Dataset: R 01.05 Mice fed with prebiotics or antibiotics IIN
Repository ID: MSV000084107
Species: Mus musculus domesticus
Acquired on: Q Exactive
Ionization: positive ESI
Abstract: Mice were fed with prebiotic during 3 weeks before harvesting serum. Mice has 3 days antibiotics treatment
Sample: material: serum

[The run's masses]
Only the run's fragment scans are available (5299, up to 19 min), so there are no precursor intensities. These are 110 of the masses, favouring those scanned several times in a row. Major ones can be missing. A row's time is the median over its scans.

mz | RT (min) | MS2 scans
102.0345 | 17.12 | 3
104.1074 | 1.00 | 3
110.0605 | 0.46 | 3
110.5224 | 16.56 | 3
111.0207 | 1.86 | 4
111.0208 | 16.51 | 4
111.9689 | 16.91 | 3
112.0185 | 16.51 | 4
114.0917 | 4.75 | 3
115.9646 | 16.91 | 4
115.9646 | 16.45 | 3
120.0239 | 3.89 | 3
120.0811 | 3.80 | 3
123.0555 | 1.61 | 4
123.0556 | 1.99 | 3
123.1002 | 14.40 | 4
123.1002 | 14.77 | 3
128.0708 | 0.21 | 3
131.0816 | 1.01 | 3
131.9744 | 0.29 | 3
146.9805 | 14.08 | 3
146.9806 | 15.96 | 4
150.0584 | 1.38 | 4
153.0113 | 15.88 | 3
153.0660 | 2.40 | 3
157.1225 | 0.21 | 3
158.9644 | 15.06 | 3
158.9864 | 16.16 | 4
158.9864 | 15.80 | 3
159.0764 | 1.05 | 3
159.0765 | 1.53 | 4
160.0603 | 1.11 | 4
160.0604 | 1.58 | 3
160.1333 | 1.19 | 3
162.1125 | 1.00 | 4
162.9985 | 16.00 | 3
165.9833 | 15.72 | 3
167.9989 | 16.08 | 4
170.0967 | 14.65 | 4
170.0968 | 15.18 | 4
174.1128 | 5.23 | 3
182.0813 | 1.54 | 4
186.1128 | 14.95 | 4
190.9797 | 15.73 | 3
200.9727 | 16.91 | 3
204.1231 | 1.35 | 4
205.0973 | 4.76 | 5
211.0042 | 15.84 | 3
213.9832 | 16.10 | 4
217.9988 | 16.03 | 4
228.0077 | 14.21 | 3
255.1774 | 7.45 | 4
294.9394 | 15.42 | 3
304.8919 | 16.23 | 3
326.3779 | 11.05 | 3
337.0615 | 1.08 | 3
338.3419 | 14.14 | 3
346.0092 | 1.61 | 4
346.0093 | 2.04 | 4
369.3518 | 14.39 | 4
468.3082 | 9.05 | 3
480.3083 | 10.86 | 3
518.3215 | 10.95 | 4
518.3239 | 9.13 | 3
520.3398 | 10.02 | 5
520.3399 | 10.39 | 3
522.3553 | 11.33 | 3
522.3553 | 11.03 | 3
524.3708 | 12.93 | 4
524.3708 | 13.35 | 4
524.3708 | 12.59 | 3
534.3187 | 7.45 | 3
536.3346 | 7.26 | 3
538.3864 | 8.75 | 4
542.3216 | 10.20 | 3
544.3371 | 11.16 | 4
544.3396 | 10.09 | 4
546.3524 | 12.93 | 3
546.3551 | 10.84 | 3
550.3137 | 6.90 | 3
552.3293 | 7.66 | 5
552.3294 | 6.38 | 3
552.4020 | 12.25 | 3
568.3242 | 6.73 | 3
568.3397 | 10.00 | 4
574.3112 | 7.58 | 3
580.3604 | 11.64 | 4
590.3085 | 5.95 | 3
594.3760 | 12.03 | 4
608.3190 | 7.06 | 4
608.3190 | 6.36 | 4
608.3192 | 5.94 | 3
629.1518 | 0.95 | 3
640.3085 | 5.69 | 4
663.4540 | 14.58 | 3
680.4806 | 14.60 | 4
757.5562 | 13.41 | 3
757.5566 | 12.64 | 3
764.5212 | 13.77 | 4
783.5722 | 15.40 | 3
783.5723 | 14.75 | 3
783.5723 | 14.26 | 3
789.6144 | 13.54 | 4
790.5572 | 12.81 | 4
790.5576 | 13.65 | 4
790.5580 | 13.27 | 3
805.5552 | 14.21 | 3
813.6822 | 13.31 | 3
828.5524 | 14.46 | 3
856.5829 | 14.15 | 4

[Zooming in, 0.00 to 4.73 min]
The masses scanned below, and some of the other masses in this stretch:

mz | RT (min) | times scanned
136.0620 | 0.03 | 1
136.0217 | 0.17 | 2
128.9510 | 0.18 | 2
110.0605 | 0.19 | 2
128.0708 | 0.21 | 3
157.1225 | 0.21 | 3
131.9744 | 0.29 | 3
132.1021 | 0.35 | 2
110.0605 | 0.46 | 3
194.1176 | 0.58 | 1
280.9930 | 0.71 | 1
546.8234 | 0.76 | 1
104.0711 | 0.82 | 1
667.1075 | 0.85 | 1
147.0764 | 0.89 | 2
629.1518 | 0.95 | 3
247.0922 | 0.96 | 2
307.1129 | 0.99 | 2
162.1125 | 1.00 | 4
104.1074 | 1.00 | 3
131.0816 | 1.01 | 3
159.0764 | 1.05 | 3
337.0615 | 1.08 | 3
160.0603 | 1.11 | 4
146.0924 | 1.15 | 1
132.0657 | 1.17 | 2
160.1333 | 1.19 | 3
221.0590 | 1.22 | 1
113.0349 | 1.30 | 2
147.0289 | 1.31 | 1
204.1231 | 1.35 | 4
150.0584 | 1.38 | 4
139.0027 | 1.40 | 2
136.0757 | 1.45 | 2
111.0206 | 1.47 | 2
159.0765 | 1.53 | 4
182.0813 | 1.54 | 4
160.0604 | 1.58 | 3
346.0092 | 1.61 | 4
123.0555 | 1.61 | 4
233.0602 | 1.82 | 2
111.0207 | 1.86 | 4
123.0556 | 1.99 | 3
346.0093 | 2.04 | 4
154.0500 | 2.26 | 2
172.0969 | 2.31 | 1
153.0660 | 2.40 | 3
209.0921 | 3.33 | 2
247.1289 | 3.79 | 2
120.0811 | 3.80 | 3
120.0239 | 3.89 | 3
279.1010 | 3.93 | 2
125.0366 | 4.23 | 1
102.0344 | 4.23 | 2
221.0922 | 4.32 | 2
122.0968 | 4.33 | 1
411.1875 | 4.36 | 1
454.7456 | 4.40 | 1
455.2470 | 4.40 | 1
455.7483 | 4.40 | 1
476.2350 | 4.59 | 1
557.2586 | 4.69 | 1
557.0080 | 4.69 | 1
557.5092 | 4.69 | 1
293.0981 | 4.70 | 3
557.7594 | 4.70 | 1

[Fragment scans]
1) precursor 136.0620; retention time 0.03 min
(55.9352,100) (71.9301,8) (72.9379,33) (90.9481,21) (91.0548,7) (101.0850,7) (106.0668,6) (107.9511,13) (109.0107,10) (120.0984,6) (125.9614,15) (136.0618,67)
Reads as inorganic or metal-containing ion. (p = 0.80)

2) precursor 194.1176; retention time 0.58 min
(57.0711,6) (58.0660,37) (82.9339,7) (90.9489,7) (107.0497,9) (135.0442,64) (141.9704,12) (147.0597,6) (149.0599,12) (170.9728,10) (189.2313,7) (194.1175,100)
[M]+ of C11H16NO2; best candidate, uncertain: (4-carboxyphenyl)methyl-trimethylazanium, C[N+](C)(C)Cc1ccc(C(=O)O)cc1. (p = 0.54).
Annotated peaks:
- 58.0660 = C3H8N+
- 107.0497 = C7H7O+ (loss of C4H9NO)
- 135.0442 = C8H7O2+ (loss of C3H9N)
- 149.0599 = C9H9O2+ (loss of C2H7N)
- 194.1175 = C11H16NO2+ precursor
Candidates for C11H16NO2 [M]+, with the chance of each:
- (4-carboxyphenyl)methyl-trimethylazanium, C[N+](C)(C)Cc1ccc(C(=O)O)cc1 54%
- (3-carboxyphenyl)methyl-trimethylazanium, C[N+](C)(C)Cc1cccc(C(=O)O)c1 6%
- other 40%

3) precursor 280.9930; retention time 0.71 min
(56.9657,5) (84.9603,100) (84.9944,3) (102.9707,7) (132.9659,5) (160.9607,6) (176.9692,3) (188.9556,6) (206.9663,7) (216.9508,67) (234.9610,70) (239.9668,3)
Reads as inorganic or metal-containing ion. (p = 0.80)

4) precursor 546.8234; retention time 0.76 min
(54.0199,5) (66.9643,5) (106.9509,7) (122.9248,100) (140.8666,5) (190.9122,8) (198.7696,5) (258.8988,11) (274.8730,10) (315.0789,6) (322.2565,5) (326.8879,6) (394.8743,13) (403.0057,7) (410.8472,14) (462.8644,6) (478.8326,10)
Reads as inorganic or metal-containing ion. (p = 0.80)

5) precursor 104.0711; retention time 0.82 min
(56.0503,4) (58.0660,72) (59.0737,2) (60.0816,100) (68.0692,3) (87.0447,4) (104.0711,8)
C4H10NO2+; most likely C4H9NO2 as [M+H]+. No structure assigned. (p = 0.74).
Annotated peaks:
- 58.0660 = C3H8N+ (loss of CH2O2)
- 60.0816 = C3H10N+ (loss of CO2)
- 104.0711 = C4H10NO2+ precursor

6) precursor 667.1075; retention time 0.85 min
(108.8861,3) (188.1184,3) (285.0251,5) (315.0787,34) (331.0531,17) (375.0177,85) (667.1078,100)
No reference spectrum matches. Formula candidates: C33H24NaO14+ 0.12.

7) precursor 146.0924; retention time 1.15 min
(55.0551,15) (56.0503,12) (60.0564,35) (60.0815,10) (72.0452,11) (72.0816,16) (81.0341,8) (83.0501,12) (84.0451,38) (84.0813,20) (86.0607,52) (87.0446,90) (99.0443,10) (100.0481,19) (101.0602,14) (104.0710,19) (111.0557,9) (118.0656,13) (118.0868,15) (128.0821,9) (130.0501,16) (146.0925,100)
[M+H]+ of C5H11N3O2; best candidate, uncertain: 4-guanidinobutanoic acid, NC(N)=NCCCC(=O)O. (p = 0.54). Class: Carboxylic acids and derivatives.
Annotated peaks:
- 55.0551 = C4H7+ (loss of CH5N3O2)
- 56.0503 = C3H6N+ (loss of C2H6N2O2)
- 60.0815 = C3H10N+ (loss of C2H2N2O2)
- 72.0452 = C3H6NO+ (loss of C2H6N2O)
- 72.0816 = C4H10N+ (loss of CH2N2O2)
- 84.0451 = C4H6NO+ (loss of CH6N2O)
- 86.0607 = C4H8NO+ (loss of CH4N2O)
- 87.0446 = C4H7O2+ (loss of CH5N3)
- 104.0710 = C4H10NO2+ (loss of CH2N2)
- 111.0557 = C5H7N2O+ (loss of H2O + NH3)
- 128.0821 = C5H10N3O+ (loss of H2O)
- 146.0925 = C5H12N3O2+ precursor
Candidates for C5H11N3O2 [M+H]+, with the chance of each:
- 4-guanidinobutanoic acid, NC(N)=NCCCC(=O)O 54%
- 4-(hydrazinylmethylideneamino)butanoic acid, NN=CNCCCC(=O)O 7%
- other 39%

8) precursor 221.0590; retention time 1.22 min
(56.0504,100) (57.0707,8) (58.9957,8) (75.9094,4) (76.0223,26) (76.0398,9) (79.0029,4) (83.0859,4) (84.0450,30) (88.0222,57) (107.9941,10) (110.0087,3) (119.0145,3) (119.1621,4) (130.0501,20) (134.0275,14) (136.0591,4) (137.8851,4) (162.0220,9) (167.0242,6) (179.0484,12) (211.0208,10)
C7H13N2O4S+; most likely C7H12N2O4S as [M+H]+. No structure assigned. (p = 0.75). Class: Carboxylic acids and derivatives.
Annotated peaks:
- 56.0504 = C3H6N+
- 57.0707 = C4H9+
- 58.9957 = C2H3S+
- 76.0223 = C2H6NS+
- 76.0398 = C2H6NO2+
- 84.0450 = C4H6NO+
- 88.0222 = C3H6NS+
- 130.0501 = C5H8NO3+ (loss of C2H5NOS)
- 134.0275 = C4H8NO2S+ (loss of C3H5NO2)
- 162.0220 = C5H8NO3S+ (loss of C2H5NO)
- 179.0484 = C5H11N2O3S+ (loss of C2H2O)
Candidates for C7H12N2O4S [M+H]+, with the chance of each:
- CC(=O)SCC(N)C(=O)NCC(=O)O (in silico) 8%
- 2-[[(2R)-2-acetamido-3-sulfanylpropanoyl]amino]acetic acid, CC(=O)NC(CS)C(=O)NCC(=O)O 7%
- NC(CCSC=O)C(=O)NCC(=O)O (in silico) 6%
- other 79%

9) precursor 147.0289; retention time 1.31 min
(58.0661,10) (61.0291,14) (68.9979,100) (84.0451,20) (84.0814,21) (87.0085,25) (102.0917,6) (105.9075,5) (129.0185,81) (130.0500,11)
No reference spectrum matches. Formula: undetermined. Neutral losses: H2O to 129.0185, C2H4O2 to 87.0085, C3H2O3 to 61.0291. By mass alone: 87.0085 C3H3O3+, 84.0451 C4H6NO+, 61.0291 C2H5O2+. Often a marker: 84.0451 (glutamate or glutamine fragment); isomers are possible.

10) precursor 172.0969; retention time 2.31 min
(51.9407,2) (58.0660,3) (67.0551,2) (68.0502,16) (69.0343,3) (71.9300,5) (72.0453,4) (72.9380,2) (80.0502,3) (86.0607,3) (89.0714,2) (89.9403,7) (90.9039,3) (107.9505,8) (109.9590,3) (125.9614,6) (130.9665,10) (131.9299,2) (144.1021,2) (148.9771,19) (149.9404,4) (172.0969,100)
Ion formula probably C8H14NO3+. This spectrum alone may not be enough to confirm it.

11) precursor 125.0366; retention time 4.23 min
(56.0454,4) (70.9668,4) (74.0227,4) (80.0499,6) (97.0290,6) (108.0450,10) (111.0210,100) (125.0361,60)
[M+H]+ of C3H9O3P; best candidate, uncertain: Dimethyl methylphosphonate, COP(C)(=O)OC. (p = 0.58).
Annotated peaks:
- 111.0210 = C2H8O3P+ (loss of CH2)
- 125.0361 = C3H10O3P+ precursor
Candidates for C3H9O3P [M+H]+, with the chance of each:
- Dimethyl methylphosphonate, COP(C)(=O)OC 58%
- other 42%

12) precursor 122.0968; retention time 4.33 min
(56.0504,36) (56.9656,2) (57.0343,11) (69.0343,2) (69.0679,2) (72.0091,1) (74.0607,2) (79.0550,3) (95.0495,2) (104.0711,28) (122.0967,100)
[M+H]+ of C8H11N; best candidate, uncertain: Phenethylamine, NCCc1ccccc1.

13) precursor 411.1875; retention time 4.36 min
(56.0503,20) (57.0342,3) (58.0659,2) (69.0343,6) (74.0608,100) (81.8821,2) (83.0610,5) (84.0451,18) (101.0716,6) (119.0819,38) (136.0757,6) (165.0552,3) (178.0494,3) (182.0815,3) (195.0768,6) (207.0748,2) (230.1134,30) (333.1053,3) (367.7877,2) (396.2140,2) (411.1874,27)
[M+H]+ of C18H26N4O7; a weak lead is Thr-Gln-Tyr, CC(O)C(N)C(=O)NC(CCC(N)=O)C(=O)NC(Cc1ccc(O)cc1)C(=O)O or something close to it. (p = 0.63). Class: Polypeptides.
Annotated peaks:
- 56.0503 = C3H6N+
- 69.0343 = C4H5O+
- 74.0608 = C3H8NO+
- 83.0610 = C4H7N2+
- 84.0451 = C4H6NO+
- 101.0716 = C4H9N2O+
- 119.0819 = C4H11N2O2+
- 136.0757 = C8H10NO+
- 195.0768 = C9H11N2O3+
- 230.1134 = C9H16N3O4+
- 411.1874 = C18H27N4O7+ precursor

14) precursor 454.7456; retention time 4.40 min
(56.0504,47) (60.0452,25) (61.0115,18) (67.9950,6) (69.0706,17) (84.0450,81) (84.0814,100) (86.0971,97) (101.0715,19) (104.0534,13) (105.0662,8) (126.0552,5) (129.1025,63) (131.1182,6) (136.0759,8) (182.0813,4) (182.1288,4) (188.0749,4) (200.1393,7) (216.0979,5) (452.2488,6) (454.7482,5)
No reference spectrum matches. Formula: undetermined. By mass alone: 105.0662 C3H9N2O2+, 101.0715 C4H9N2O+, 86.0971 C5H12N+, 84.0814 C5H10N+, 84.0450 C4H6NO+, 69.0706 C5H9+, 60.0452 C2H6NO+, 56.0504 C3H6N+. Often a marker: 86.0971 (leucine or isoleucine immonium), 84.0814 (lysine or pipecolate immonium), 84.0450 (glutamate or glutamine fragment); isomers are possible.

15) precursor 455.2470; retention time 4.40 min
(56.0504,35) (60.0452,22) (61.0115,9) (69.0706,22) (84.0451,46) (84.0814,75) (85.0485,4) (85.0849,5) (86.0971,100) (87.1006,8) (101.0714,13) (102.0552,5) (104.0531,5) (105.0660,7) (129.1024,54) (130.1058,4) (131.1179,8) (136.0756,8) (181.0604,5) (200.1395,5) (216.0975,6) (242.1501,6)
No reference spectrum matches. Formula candidates: C25H35N4O2S+ 0.32. By mass alone: 105.0660 C3H9N2O2+, 101.0714 C4H9N2O+, 86.0971 C5H12N+, 84.0814 C5H10N+, 84.0451 C4H6NO+, 69.0706 C5H9+, 60.0452 C2H6NO+, 56.0504 C3H6N+. Often a marker: 86.0971 (leucine or isoleucine immonium), 84.0814 (lysine or pipecolate immonium), 84.0451 (glutamate or glutamine fragment); isomers are possible.

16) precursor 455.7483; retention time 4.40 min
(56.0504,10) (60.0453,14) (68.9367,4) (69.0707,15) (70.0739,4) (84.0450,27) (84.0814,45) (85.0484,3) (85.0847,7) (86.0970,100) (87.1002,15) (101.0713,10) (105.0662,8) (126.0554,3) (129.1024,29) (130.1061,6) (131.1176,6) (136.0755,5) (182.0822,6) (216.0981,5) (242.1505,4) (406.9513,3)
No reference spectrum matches. Formula: undetermined. By mass alone: 105.0662 C3H9N2O2+, 101.0713 C4H9N2O+, 86.0970 C5H12N+, 84.0814 C5H10N+, 84.0450 C4H6NO+, 69.0707 C5H9+, 60.0453 C2H6NO+, 56.0504 C3H6N+. Often a marker: 86.0970 (leucine or isoleucine immonium), 84.0814 (lysine or pipecolate immonium), 84.0450 (glutamate or glutamine fragment); isomers are possible.

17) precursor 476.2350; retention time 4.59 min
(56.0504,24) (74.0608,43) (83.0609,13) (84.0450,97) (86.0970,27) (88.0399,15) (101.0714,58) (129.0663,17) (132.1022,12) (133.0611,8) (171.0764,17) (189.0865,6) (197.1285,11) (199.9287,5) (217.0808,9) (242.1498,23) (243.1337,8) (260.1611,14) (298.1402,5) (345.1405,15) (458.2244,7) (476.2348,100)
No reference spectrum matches. Formula: undetermined. By mass alone: 171.0764 C7H11N2O3+, 129.0663 C5H9N2O2+, 101.0714 C4H9N2O+, 88.0399 C3H6NO2+, 86.0970 C5H12N+, 84.0450 C4H6NO+, 83.0609 C4H7N2+, 74.0608 C3H8NO+, 56.0504 C3H6N+. Often a marker: 86.0970 (leucine or isoleucine immonium), 84.0450 (glutamate or glutamine fragment); isomers are possible.

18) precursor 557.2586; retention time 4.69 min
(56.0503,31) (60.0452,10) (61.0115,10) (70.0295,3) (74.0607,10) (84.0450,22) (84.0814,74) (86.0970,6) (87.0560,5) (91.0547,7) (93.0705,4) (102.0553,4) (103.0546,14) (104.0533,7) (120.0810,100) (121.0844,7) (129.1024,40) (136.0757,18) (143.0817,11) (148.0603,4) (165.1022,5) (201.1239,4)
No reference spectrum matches. Formula: undetermined. By mass alone: 143.0817 C6H11N2O2+, 120.0810 C8H10N+, 103.0546 C8H7+, 91.0547 C7H7+, 87.0560 C3H7N2O+, 86.0970 C5H12N+, 84.0814 C5H10N+, 84.0450 C4H6NO+, 74.0607 C3H8NO+, 60.0452 C2H6NO+, 56.0503 C3H6N+. Often a marker: 120.0810 (phenylalanine immonium), 84.0814 (lysine or pipecolate immonium), 84.0450 (glutamate or glutamine fragment); isomers are possible.

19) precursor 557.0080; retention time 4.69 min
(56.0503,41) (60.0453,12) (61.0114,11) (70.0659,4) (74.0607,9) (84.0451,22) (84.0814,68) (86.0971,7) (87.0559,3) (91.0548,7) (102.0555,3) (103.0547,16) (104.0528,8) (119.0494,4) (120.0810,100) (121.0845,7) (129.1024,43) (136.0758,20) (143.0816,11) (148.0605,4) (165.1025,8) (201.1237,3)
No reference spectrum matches. Formula: undetermined. By mass alone: 143.0816 C6H11N2O2+, 120.0810 C8H10N+, 103.0547 C8H7+, 91.0548 C7H7+, 86.0971 C5H12N+, 84.0814 C5H10N+, 84.0451 C4H6NO+, 74.0607 C3H8NO+, 60.0453 C2H6NO+, 56.0503 C3H6N+. Often a marker: 120.0810 (phenylalanine immonium), 84.0814 (lysine or pipecolate immonium), 84.0451 (glutamate or glutamine fragment); isomers are possible.

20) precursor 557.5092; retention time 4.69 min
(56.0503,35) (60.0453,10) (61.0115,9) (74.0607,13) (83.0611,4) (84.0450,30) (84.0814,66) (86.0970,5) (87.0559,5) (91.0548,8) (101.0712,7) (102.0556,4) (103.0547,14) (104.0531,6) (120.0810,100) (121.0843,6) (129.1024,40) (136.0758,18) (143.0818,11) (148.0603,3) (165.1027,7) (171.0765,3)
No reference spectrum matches. Formula: undetermined. By mass alone: 143.0818 C6H11N2O2+, 120.0810 C8H10N+, 103.0547 C8H7+, 101.0712 C4H9N2O+, 91.0548 C7H7+, 87.0559 C3H7N2O+, 84.0814 C5H10N+, 84.0450 C4H6NO+, 74.0607 C3H8NO+, 60.0453 C2H6NO+, 56.0503 C3H6N+. Often a marker: 120.0810 (phenylalanine immonium), 84.0814 (lysine or pipecolate immonium), 84.0450 (glutamate or glutamine fragment); isomers are possible.

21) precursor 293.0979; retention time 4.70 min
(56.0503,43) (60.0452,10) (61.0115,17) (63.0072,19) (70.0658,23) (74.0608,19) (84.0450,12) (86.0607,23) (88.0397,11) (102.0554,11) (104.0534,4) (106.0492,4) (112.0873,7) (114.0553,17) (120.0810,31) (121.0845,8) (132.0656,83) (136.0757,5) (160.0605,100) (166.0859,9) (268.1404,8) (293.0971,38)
Likely EDTA, O=C(O)CN(CCN(CC(=O)O)CC(=O)O)CC(=O)O (C10H16N2O8, [M+H]+). (p = 0.89). Class: Carboxylic acids and derivatives.
Annotated peaks:
- 56.0503 = C3H6N+
- 60.0452 = C2H6NO+
- 63.0072 = CH3O3+
- 70.0658 = C4H8N+
- 74.0608 = C3H8NO+
- 84.0450 = C4H6NO+
- 86.0607 = C4H8NO+
- 88.0397 = C3H6NO2+
- 102.0554 = C4H8NO2+
- 114.0553 = C5H8NO2+
- 120.0810 = C8H10N+
- 132.0656 = C5H10NO3+
- 136.0757 = C8H10NO+
- 160.0605 = C6H10NO4+ (*CCN(CC(=O)O)CC(=O)O)
- 293.0971 = C10H17N2O8+ precursor
Candidates for C10H16N2O8 [M+H]+, with the chance of each:
- EDTA, O=C(O)CN(CCN(CC(=O)O)CC(=O)O)CC(=O)O 89%
- other 11%

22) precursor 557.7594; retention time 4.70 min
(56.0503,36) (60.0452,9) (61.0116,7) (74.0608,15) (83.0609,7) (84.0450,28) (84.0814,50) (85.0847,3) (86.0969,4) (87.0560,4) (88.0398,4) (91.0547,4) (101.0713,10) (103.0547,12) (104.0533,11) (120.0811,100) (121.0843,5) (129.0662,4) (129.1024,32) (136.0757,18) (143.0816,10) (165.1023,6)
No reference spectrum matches. Formula: undetermined. By mass alone: 143.0816 C6H11N2O2+, 120.0811 C8H10N+, 103.0547 C8H7+, 101.0713 C4H9N2O+, 84.0814 C5H10N+, 84.0450 C4H6NO+, 83.0609 C4H7N2+, 74.0608 C3H8NO+, 60.0452 C2H6NO+, 56.0503 C3H6N+. Often a marker: 120.0811 (phenylalanine immonium), 84.0814 (lysine or pipecolate immonium), 84.0450 (glutamate or glutamine fragment); isomers are possible.

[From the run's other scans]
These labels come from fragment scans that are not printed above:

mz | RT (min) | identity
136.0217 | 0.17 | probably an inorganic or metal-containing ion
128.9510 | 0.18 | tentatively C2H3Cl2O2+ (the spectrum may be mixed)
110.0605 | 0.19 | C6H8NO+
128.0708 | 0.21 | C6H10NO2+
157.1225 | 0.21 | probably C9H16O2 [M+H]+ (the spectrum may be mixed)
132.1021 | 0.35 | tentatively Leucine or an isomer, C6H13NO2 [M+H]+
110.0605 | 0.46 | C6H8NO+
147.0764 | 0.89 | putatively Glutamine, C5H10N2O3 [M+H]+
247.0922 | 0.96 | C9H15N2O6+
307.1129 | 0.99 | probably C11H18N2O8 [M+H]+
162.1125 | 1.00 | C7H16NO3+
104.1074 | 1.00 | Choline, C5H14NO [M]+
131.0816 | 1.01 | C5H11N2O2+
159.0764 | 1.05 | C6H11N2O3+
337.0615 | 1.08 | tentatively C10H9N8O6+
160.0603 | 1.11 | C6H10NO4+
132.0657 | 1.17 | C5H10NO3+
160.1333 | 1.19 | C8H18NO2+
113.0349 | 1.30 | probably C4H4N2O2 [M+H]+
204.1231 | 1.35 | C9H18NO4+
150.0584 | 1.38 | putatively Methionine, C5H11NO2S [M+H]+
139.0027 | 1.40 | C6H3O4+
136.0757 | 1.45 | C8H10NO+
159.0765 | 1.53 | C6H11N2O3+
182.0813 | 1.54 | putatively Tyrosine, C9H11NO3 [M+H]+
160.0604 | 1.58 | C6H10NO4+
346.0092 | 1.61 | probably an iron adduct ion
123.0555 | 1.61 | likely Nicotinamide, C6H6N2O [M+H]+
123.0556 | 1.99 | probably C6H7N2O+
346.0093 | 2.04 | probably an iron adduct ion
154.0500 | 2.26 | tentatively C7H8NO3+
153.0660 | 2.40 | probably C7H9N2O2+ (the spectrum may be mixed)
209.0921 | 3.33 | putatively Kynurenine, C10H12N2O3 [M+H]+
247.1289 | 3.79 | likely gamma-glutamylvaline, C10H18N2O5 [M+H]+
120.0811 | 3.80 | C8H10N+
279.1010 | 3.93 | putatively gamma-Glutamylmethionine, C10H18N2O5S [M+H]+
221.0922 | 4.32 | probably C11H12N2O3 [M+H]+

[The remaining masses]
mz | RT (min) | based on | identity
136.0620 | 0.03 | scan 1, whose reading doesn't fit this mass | unknown
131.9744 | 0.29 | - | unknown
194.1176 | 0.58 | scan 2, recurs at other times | tentatively (4-carboxyphenyl)methyl-trimethylazanium, C11H16NO2 [M]+, usually a lab contaminant (perhaps background, or a peak's tail)
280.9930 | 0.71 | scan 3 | probably an inorganic or metal-containing ion
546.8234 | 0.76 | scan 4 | probably an inorganic or metal-containing ion
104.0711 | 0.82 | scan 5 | probably C4H9NO2 [M+H]+
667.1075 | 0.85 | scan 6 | unknown
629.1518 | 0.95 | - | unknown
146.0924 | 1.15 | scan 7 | tentatively 4-guanidinobutanoic acid, C5H11N3O2 [M+H]+
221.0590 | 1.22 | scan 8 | probably C7H12N2O4S [M+H]+
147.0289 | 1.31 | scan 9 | unknown
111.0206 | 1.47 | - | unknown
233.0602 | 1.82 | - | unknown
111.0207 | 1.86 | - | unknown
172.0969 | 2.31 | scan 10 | tentatively C8H14NO3+
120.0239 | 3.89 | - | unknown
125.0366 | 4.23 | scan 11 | tentatively Dimethyl methylphosphonate, C3H9O3P [M+H]+, usually a lab contaminant
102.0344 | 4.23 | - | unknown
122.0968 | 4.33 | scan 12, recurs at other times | tentatively Phenethylamine, C8H11N [M+H]+ (perhaps background, or a peak's tail)
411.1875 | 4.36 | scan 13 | tentatively Thr-Gln-Tyr or an isomer, C18H26N4O7 [M+H]+
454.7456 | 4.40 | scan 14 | unknown
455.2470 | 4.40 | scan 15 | unknown
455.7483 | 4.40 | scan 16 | unknown
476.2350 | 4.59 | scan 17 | unknown
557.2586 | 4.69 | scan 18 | unknown
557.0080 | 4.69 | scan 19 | unknown
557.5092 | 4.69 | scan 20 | unknown
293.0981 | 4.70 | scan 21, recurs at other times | likely EDTA, C10H16N2O8 [M+H]+, usually a lab contaminant (perhaps background, or a peak's tail)
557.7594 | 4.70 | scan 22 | unknown